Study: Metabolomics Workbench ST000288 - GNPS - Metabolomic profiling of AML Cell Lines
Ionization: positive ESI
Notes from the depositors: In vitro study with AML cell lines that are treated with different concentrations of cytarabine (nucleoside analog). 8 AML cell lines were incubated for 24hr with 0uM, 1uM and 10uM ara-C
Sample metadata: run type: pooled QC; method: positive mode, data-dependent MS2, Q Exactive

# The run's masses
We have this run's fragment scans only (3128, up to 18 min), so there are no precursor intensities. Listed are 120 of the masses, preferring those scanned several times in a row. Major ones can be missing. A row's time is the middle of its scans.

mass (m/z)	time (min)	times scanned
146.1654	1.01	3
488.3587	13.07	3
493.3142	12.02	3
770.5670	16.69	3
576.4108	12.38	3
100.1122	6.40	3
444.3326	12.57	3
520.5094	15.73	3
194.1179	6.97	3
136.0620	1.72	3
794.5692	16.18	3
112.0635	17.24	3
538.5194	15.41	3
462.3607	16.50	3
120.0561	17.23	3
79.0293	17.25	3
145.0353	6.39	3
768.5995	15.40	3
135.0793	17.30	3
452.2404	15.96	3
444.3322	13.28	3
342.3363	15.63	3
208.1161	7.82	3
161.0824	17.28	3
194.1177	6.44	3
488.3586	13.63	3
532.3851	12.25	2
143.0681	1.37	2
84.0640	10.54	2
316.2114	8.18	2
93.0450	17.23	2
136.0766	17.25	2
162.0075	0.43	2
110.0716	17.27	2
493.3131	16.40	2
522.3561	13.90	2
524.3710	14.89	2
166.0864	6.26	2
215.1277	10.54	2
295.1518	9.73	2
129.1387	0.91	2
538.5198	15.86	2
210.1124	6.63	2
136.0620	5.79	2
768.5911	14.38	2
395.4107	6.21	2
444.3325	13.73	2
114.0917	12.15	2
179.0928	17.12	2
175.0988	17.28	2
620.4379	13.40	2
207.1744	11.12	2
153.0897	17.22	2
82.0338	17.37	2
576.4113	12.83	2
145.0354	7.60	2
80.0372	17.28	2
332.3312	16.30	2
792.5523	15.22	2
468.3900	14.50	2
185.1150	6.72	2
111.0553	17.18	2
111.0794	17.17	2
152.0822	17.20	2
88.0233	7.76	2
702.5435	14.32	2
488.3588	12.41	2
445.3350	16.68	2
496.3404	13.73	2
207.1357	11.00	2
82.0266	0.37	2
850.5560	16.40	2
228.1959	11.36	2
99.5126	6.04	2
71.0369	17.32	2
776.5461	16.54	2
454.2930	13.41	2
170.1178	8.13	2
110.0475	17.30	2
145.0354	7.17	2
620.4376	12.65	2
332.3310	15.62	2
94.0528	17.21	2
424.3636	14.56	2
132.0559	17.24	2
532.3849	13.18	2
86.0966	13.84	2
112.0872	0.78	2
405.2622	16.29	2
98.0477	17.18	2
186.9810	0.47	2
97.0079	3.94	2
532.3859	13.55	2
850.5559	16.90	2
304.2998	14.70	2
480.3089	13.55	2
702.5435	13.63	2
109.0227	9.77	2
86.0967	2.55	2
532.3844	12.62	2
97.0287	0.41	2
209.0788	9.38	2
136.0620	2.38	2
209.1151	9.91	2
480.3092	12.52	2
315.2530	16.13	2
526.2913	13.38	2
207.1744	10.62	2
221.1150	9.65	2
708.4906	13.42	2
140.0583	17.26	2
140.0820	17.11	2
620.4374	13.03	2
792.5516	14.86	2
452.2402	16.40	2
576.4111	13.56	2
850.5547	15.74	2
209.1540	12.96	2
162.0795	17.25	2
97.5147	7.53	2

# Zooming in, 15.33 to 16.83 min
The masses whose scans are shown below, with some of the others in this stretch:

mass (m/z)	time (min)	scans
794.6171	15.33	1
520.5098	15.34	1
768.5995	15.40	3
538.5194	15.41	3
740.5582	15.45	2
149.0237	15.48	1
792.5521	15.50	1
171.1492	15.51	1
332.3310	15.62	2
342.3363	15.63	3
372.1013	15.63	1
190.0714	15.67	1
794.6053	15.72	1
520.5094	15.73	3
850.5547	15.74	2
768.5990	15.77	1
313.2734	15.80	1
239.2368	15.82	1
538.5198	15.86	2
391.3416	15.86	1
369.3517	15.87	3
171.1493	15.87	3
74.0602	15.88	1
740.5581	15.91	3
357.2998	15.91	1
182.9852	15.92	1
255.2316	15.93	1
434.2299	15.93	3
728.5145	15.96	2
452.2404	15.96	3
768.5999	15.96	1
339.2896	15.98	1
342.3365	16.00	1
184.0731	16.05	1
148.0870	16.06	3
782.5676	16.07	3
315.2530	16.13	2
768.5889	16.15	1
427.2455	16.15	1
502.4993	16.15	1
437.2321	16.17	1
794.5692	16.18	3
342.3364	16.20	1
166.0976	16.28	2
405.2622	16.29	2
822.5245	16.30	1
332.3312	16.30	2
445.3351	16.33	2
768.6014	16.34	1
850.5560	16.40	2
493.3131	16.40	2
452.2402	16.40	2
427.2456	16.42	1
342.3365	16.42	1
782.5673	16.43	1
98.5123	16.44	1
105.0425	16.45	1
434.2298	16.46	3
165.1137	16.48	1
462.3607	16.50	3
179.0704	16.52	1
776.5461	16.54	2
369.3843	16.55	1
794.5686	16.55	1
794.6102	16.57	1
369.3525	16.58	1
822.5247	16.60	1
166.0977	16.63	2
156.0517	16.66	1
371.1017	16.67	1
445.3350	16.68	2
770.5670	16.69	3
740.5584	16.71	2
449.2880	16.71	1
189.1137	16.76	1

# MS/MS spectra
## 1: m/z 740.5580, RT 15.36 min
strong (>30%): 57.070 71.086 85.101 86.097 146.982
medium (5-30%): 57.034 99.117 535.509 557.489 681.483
Probably PC O-32:1, C40H80NO7P, as [M+Na]+. This scan alone may not settle the call.
Peak formulas, by exact mass:
- 57.034 C3H5O+
- 57.070 C4H9+
- 71.086 C5H11+
- 85.101 C6H13+
- 86.097 C5H12N+
- 99.117 C7H15+
- 146.982 C2H5NaO4P+
- 681.483 C37H71NaO7P+

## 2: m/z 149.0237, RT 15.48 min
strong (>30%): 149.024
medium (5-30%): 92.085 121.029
Tentative composition C8H5O3+. This scan alone may not settle the call.
Peak formulas, by exact mass:
- 121.029 C7H5O2+
- 149.024 precursor

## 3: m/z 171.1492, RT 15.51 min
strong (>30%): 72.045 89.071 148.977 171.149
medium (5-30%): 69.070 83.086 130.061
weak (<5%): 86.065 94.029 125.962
Likely 3-Cyclohexyl-1,1-dimethylurea, CN(C)C(=O)NC1CCCCC1 (C9H18N2O, [M+H]+).
Ranked candidates for C9H18N2O [M+H]+:
- 3-Cyclohexyl-1,1-dimethylurea, CN(C)C(=O)NC1CCCCC1: 72%
- other: 28%
Peak formulas, by exact mass:
- 69.070 C5H9+
- 72.045 C3H6NO+
- 83.086 C6H11+ (*C1CCCCC1)
- 89.071 C3H9N2O+
- 171.149 precursor

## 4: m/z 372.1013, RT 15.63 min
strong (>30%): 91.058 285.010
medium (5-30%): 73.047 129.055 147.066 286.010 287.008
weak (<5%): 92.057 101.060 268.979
Likely metal adduct ion.

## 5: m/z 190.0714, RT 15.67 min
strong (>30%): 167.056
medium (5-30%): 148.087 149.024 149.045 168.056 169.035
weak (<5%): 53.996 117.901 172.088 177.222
Likely siloxane background ion.

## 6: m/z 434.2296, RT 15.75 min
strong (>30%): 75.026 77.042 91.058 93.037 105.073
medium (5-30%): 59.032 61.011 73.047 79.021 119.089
Tentative formulas, best first: C23H36N3OS2+ 0.41. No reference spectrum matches.

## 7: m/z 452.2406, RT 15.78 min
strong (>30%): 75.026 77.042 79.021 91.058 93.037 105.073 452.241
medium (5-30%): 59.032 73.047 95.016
Tentative formulas, best first: C23H38N3O2S2+ 0.53. The first would be C23H37N3O2S2 as [M+H]+. If C23H38N3O2S2+: assigned product ions: 105.073 C5H13S+, 95.016 C2H7O2S+, 93.037 C3H9OS+, 91.058 C4H11S+, 79.021 C2H7OS+, 77.042 C3H9S+, 75.026 C3H7S+. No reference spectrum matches.

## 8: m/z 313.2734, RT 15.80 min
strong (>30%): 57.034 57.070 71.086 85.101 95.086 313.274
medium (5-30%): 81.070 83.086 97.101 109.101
Probably MG 16:0, C19H38O4, as [M+H-H2O]+.
Peak formulas, by exact mass:
- 57.034 C3H5O+
- 57.070 C4H9+
- 71.086 C5H11+
- 81.070 C6H9+
- 83.086 C6H11+
- 85.101 C6H13+
- 95.086 C7H11+
- 97.101 C7H13+
- 109.101 C8H13+
- 313.274 precursor

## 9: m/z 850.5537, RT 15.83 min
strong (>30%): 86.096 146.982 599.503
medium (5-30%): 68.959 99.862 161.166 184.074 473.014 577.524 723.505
No confident formula. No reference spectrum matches.

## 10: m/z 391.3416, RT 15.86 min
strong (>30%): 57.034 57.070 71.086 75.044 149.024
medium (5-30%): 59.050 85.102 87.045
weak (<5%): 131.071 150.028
Composition C22H47O5+; not identified further.
Peak formulas, by exact mass:
- 57.034 C3H5O+
- 57.070 C4H9+
- 59.050 C3H7O+
- 71.086 C5H11+
- 75.044 C3H7O2+
- 85.102 C6H13+
- 87.045 C4H7O2+
- 131.071 C6H11O3+

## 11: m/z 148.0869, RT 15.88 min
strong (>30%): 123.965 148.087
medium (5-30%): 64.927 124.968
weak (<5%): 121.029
Likely inorganic or metal-containing ion.

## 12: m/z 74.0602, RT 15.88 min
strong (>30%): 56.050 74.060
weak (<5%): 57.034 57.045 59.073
Ion C3H8NO+, likely [M+H]+ of C3H7NO; structure open.
Ranked candidates for C3H7NO [M+H]+:
- Aminoacetone, CC(=O)CN: 24%
- Acetone oxime, CC(C)=NO: 6%
- N-Methylacetamide, CNC(C)=O: 3%
- 3-Aminopropanal, NCCC=O: 3%
- other: 64%
Peak formulas, by exact mass:
- 56.050 C3H6N+
- 57.034 C3H5O+
- 74.060 precursor

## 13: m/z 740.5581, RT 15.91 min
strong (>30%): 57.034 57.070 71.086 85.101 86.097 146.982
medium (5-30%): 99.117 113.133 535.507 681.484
Neutral losses: C3H9N to 681.484. Tentative formulas, best first: C40H80NNaO7P+ 0.33. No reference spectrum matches. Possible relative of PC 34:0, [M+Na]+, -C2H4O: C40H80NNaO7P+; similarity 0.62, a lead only.

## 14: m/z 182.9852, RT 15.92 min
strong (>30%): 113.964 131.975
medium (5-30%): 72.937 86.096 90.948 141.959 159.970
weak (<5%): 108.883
Likely inorganic or metal-containing ion.

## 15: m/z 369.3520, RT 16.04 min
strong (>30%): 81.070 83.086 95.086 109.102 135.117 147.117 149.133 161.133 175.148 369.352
Composition C27H45+; not identified further.
Peak formulas, by exact mass:
- 81.070 C6H9+
- 83.086 C6H11+
- 95.086 C7H11+
- 109.102 C8H13+
- 135.117 C10H15+
- 147.117 C11H15+
- 149.133 C11H17+
- 161.133 C12H17+
- 175.148 C13H19+
- 369.352 precursor

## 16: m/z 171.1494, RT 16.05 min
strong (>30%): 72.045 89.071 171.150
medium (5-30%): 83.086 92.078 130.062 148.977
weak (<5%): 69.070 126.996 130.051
Ion C9H19N2O+, likely [M+H]+ of C9H18N2O; structure open.
Ranked candidates for C9H18N2O [M+H]+:
- 3-Cyclohexyl-1,1-dimethylurea, CN(C)C(=O)NC1CCCCC1: 24%
- other: 76%
Peak formulas, by exact mass:
- 69.070 C5H9+
- 72.045 C3H6NO+
- 83.086 C6H11+
- 89.071 C3H9N2O+
- 171.150 precursor

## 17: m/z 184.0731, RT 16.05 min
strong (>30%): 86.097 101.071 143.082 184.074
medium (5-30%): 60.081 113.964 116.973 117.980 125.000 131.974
Composition C5H15NO4P+; not identified further.

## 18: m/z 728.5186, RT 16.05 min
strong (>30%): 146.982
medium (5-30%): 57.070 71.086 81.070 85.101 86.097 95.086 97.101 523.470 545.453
Ion C38H76NNaO8P+, likely [M+Na]+ of C38H76NO8P; structure open. Likely class: Glycerophospholipids.
Peak formulas, by exact mass:
- 57.070 C4H9+
- 71.086 C5H11+
- 81.070 C6H9+
- 85.101 C6H13+
- 86.097 C5H12N+
- 95.086 C7H11+
- 97.101 C7H13+
- 146.982 C2H5NaO4P+
- 523.470 C31H64NaO4+
- 545.453 C33H62NaO4+

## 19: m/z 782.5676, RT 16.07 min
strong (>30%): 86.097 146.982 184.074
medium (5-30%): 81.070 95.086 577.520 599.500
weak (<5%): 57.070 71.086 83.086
Composition C42H82NNaO8P+; not identified further.
Peak formulas, by exact mass:
- 57.070 C4H9+
- 71.086 C5H11+
- 81.070 C6H9+
- 83.086 C6H11+
- 86.097 C5H12N+
- 95.086 C7H11+
- 146.982 C2H5NaO4P+
- 599.500 C37H68NaO4+

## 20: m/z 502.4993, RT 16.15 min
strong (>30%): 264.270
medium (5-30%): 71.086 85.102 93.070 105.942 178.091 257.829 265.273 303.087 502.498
Ion C34H64NO+, likely [M+H-2H2O]+ of C34H67NO3; structure open.
Peak formulas, by exact mass:
- 71.086 C5H11+
- 85.102 C6H13+
- 93.070 C7H9+
- 264.270 C18H34N+
- 502.498 precursor

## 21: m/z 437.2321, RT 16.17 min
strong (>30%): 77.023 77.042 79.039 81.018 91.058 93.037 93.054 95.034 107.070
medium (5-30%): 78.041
No confident formula. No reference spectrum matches.

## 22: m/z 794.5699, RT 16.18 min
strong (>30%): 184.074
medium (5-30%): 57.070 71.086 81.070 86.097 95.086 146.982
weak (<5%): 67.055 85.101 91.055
Tentative composition C45H81NO8P+.
Peak formulas, by exact mass:
- 57.070 C4H9+
- 67.055 C5H7+
- 71.086 C5H11+
- 81.070 C6H9+
- 85.101 C6H13+
- 86.097 C5H12N+
- 91.055 C7H7+
- 95.086 C7H11+
- 184.074 C5H15NO4P+

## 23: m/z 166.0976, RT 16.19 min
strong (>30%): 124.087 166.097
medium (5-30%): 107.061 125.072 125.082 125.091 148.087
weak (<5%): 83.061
Ion C8H12N3O+, likely [M+H]+ of C8H11N3O; structure open.
Ranked candidates for C8H11N3O [M+H]+:
- N-(2,5-dimethylpyrimidin-4-yl)acetamide, CC(=O)Nc1nc(C)ncc1C (in silico): 9%
- CC(=O)Nc1cnc(C)nc1C (in silico): 4%
- CC(=O)Nc1nc(C)cnc1C (in silico): 4%
- other: 83%
Peak formulas, by exact mass:
- 83.061 C4H7N2+
- 107.061 C6H7N2+
- 124.087 C6H10N3+
- 125.072 C6H9N2O+
- 148.087 C8H10N3+
- 166.097 precursor

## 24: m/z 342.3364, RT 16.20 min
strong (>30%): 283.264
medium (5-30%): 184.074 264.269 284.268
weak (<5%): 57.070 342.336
Tentatively hexadecanoylcholine, CCCCCCCCCCCCCCCC(=O)OCC[N+](C)(C)C or a related isomer (C21H44NO2, [M]+).
Peak formulas, by exact mass:
- 264.269 C18H34N+
- 283.264 C18H35O2+
- 342.336 precursor

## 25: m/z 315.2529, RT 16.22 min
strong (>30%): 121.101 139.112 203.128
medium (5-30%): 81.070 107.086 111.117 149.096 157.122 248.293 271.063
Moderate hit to Dibutyl sebacate, CCCCOC(=O)CCCCCCCCC(=O)OCCCC; C18H34O4 as [M+H]+. The formula is firmer than the structure.
Peak formulas, by exact mass:
- 81.070 C6H9+
- 107.086 C8H11+
- 111.117 C8H15+
- 121.101 C9H13+
- 139.112 C9H15O+
- 149.096 C10H13O+
- 157.122 C9H17O2+
- 203.128 C10H19O4+

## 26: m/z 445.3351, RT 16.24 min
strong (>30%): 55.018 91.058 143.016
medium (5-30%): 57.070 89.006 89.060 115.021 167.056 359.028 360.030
Tentatively methyl 3-(3-octadecoxy-3-oxopropyl)sulfanylpropanoate, CCCCCCCCCCCCCCCCCCOC(=O)CCSCCC(=O)OC or a related isomer (C25H48O4S, [M+H]+).
Peak formulas, by exact mass:
- 55.018 C3H3O+
- 57.070 C4H9+
- 89.006 C3H5OS+
- 91.058 C4H11S+
- 115.021 C5H7OS+
- 143.016 C6H7O2S+

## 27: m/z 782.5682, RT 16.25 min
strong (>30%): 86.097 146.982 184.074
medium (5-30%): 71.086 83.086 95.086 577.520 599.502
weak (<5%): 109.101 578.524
Composition C42H82NNaO8P+; not identified further.
Peak formulas, by exact mass:
- 71.086 C5H11+
- 83.086 C6H11+
- 86.097 C5H12N+
- 95.086 C7H11+
- 109.101 C8H13+
- 146.982 C2H5NaO4P+

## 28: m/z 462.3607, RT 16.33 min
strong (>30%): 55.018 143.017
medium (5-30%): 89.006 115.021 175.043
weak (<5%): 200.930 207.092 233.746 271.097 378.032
Tentative composition C25H52NO4S+.
Ranked candidates for C25H48O4S [M+NH4]+:
- methyl 3-(3-octadecoxy-3-oxopropyl)sulfanylpropanoate, CCCCCCCCCCCCCCCCCCOC(=O)CCSCCC(=O)OC: 50%
- other: 50%
Peak formulas, by exact mass:
- 55.018 C3H3O+
- 89.006 C3H5OS+
- 115.021 C5H7OS+
- 143.017 C6H7O2S+
- 175.043 C7H11O3S+

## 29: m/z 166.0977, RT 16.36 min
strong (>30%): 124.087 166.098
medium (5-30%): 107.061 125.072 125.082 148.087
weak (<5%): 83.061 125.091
Ion C8H12N3O+, likely [M+H]+ of C8H11N3O; structure open.
Ranked candidates for C8H11N3O [M+H]+:
- N-(2,5-dimethylpyrimidin-4-yl)acetamide, CC(=O)Nc1nc(C)ncc1C (in silico): 9%
- CC(=O)Nc1cnc(C)nc1C (in silico): 4%
- CC(=O)Nc1nc(C)cnc1C (in silico): 4%
- other: 83%
Peak formulas, by exact mass:
- 83.061 C4H7N2+
- 107.061 C6H7N2+
- 124.087 C6H10N3+
- 148.087 C8H10N3+
- 166.098 precursor

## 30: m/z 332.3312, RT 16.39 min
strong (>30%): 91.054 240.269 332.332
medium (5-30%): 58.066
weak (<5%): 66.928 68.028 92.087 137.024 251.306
Composition C23H42N+; not identified further.
Peak formulas, by exact mass:
- 58.066 C3H8N+
- 91.054 C7H7+
- 240.269 C16H34N+
- 332.332 precursor

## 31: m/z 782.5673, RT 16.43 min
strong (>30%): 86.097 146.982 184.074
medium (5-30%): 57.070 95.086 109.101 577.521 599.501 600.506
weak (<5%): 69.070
Ion C42H82NNaO8P+, likely [M+Na]+ of C42H82NO8P; structure open.
Peak formulas, by exact mass:
- 57.070 C4H9+
- 69.070 C5H9+
- 86.097 C5H12N+
- 95.086 C7H11+
- 109.101 C8H13+
- 146.982 C2H5NaO4P+
- 577.521 C37H69O4+
- 599.501 C37H68NaO4+

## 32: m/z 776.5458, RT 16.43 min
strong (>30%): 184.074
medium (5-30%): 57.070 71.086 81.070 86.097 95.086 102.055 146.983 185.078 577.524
A weak lead: PS 35:1, C41H78NO10P, [M+H]+.
Peak formulas, by exact mass:
- 57.070 C4H9+
- 71.086 C5H11+
- 81.070 C6H9+
- 86.097 C5H12N+
- 95.086 C7H11+
- 102.055 C4H8NO2+
- 184.074 C5H15NO4P+

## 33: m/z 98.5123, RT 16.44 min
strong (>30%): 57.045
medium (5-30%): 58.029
No confident formula. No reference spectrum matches.

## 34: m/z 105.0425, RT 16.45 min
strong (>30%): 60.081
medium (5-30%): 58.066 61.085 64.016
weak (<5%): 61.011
No confident formula. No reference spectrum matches.

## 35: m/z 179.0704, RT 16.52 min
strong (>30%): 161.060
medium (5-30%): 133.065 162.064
[M+H]+ of C10H10O3; best candidate, uncertain: 4-Methoxycinnamic acid, COc1ccc(C=CC(=O)O)cc1.
Ranked candidates for C10H10O3 [M+H]+:
- 4-Methoxycinnamic acid, COc1ccc(C=CC(=O)O)cc1: 68%
- other: 32%
Peak formulas, by exact mass:
- 133.065 C9H9O+
- 161.060 C10H9O2+

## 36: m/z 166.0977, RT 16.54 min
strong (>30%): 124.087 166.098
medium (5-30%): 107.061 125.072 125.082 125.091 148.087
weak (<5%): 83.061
Ion C8H12N3O+, likely [M+H]+ of C8H11N3O; structure open.
Ranked candidates for C8H11N3O [M+H]+:
- N-(2,5-dimethylpyrimidin-4-yl)acetamide, CC(=O)Nc1nc(C)ncc1C (in silico): 9%
- CC(=O)Nc1cnc(C)nc1C (in silico): 4%
- CC(=O)Nc1nc(C)cnc1C (in silico): 4%
- other: 83%
Peak formulas, by exact mass:
- 83.061 C4H7N2+
- 107.061 C6H7N2+
- 124.087 C6H10N3+
- 148.087 C8H10N3+
- 166.098 precursor

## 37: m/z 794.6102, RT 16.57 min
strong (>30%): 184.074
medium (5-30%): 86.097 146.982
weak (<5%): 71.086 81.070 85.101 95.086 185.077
Ion C46H85NO7P+, likely [M+H]+ of C46H84NO7P; structure open. Likely class: Glycerophospholipids.
Peak formulas, by exact mass:
- 71.086 C5H11+
- 81.070 C6H9+
- 86.097 C5H12N+
- 95.086 C7H11+
- 184.074 C5H15NO4P+

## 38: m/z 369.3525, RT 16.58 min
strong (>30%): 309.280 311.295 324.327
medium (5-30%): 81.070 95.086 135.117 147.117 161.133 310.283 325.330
No confident formula. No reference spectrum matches.

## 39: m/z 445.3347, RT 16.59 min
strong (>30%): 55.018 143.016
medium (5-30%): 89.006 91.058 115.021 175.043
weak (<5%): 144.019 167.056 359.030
Tentatively methyl 3-(3-octadecoxy-3-oxopropyl)sulfanylpropanoate, CCCCCCCCCCCCCCCCCCOC(=O)CCSCCC(=O)OC or a related isomer (C25H48O4S, [M+H]+). Likely class: Carboxylic acids and derivatives.
Peak formulas, by exact mass:
- 55.018 C3H3O+
- 89.006 C3H5OS+
- 91.058 C4H11S+
- 115.021 C5H7OS+
- 143.016 C6H7O2S+
- 175.043 C7H11O3S+

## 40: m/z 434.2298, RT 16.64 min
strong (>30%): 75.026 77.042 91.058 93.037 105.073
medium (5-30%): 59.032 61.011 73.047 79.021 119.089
No confident formula. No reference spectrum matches.

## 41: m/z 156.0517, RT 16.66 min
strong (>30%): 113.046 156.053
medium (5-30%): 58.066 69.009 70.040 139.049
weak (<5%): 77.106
Ion C4H6N5O2+, likely [M+H]+ of C4H5N5O2; structure open.
Peak formulas, by exact mass:
- 69.009 C2HN2O+
- 156.053 precursor

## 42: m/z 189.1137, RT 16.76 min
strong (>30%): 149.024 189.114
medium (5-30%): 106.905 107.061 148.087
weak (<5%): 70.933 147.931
Tentative composition C10H13N4+. The call may need more than this one scan. Much of the strong signal is not assigned to this ion.

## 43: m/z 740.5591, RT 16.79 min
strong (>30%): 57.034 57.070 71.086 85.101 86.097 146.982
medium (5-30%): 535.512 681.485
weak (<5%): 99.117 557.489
Probably PC O-32:1, C40H80NO7P, as [M+Na]+.
Peak formulas, by exact mass:
- 57.034 C3H5O+
- 57.070 C4H9+
- 71.086 C5H11+
- 85.101 C6H13+
- 86.097 C5H12N+
- 99.117 C7H15+
- 146.982 C2H5NaO4P+
- 535.512 C38H65N+•
- 557.489 C35H66NaO3+
- 681.485 C37H71NaO7P+

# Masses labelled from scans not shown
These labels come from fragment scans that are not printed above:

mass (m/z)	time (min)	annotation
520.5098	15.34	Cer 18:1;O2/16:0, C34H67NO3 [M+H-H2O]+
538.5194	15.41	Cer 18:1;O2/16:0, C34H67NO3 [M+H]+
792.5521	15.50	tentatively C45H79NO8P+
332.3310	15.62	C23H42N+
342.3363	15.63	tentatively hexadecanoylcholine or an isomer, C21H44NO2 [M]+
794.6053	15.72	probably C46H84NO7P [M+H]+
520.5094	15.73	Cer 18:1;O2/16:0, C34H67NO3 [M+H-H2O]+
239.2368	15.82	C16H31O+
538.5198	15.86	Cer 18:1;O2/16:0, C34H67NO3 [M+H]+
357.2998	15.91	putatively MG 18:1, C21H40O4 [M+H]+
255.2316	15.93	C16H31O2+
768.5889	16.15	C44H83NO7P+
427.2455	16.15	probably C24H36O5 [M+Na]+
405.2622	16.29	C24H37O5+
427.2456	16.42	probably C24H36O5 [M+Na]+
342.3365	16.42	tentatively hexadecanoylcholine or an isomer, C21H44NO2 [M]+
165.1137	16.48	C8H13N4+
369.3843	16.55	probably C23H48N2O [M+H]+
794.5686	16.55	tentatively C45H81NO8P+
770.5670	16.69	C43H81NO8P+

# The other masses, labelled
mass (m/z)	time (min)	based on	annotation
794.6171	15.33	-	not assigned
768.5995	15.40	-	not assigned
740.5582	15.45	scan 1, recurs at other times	likely PC O-32:1, C40H80NO7P [M+Na]+ (perhaps background, or a peak's tail)
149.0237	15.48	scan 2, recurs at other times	tentatively C8H5O3+ (perhaps background, or a peak's tail)
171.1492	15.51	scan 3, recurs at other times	likely 3-Cyclohexyl-1,1-dimethylurea, C9H18N2O [M+H]+ (perhaps background, or a peak's tail)
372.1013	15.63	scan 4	probably a metal adduct ion
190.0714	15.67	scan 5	probably a siloxane background ion
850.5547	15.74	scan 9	not assigned
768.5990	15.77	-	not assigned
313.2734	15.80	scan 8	likely MG 16:0, C19H38O4 [M+H-H2O]+
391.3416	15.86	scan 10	C22H47O5+
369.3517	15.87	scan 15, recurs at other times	C27H45+ (perhaps background, or a peak's tail)
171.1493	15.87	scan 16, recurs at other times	probably C9H18N2O [M+H]+ (perhaps background, or a peak's tail)
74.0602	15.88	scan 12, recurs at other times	probably C3H7NO [M+H]+ (perhaps background, or a peak's tail)
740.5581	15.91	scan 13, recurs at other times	not assigned (perhaps background, or a peak's tail)
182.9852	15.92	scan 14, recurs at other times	probably an inorganic or metal-containing ion (perhaps background, or a peak's tail)
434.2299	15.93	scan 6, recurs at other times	not assigned (perhaps background, or a peak's tail)
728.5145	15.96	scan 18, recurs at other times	probably C38H76NO8P [M+Na]+ (perhaps background, or a peak's tail)
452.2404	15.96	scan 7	not assigned
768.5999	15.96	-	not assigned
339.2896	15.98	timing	probably [M+H-H2O]+ of the molecule that gives 357.2998 (putatively MG 18:1)
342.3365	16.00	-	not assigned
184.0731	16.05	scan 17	probably C5H15NO4P+
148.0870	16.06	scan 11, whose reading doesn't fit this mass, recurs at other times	not assigned (perhaps background, or a peak's tail)
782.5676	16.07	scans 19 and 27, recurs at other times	C42H82NNaO8P+ (perhaps background, or a peak's tail)
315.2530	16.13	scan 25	tentatively Dibutyl sebacate or an isomer, C18H34O4 [M+H]+, usually a lab contaminant
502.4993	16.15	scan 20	probably C34H67NO3 [M+H-2H2O]+
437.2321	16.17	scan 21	not assigned
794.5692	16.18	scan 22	tentatively C45H81NO8P+
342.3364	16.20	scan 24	tentatively hexadecanoylcholine or an isomer, C21H44NO2 [M]+
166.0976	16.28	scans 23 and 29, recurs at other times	probably C8H11N3O [M+H]+ (perhaps background, or a peak's tail)
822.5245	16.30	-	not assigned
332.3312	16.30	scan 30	C23H42N+
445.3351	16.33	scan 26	tentatively methyl 3-(3-octadecoxy-3-oxopropyl)sulfanylpropanoate or an isomer, C25H48O4S [M+H]+, usually a lab contaminant
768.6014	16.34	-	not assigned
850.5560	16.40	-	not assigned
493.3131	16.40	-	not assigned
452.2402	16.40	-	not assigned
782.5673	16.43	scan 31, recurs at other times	probably C42H82NO8P [M+Na]+ (perhaps background, or a peak's tail)
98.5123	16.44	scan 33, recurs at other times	not assigned (perhaps background, or a peak's tail)
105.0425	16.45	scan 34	not assigned
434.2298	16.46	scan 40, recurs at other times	not assigned (perhaps background, or a peak's tail)
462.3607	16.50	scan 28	tentatively C25H52NO4S+
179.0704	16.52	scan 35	tentatively 4-Methoxycinnamic acid, C10H10O3 [M+H]+
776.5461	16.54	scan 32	tentatively PS 35:1, C41H78NO10P [M+H]+
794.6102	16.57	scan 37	probably C46H84NO7P [M+H]+
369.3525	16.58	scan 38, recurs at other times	not assigned (perhaps background, or a peak's tail)
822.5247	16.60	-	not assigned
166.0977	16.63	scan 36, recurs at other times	probably C8H11N3O [M+H]+ (perhaps background, or a peak's tail)
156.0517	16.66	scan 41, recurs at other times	probably C4H5N5O2 [M+H]+ (perhaps background, or a peak's tail)
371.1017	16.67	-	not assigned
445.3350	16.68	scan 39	tentatively methyl 3-(3-octadecoxy-3-oxopropyl)sulfanylpropanoate or an isomer, C25H48O4S [M+H]+, usually a lab contaminant
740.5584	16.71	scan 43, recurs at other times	likely PC O-32:1, C40H80NO7P [M+Na]+ (perhaps background, or a peak's tail)
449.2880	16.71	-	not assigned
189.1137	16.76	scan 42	tentatively C10H13N4+ (the spectrum may be mixed)

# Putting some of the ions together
- At 15.91 min, 2 masses probably come from one molecule, putatively MG 18:1 (C21H40O4): 357.2998 [M+H]+ and 339.2896 [M+H-H2O]+.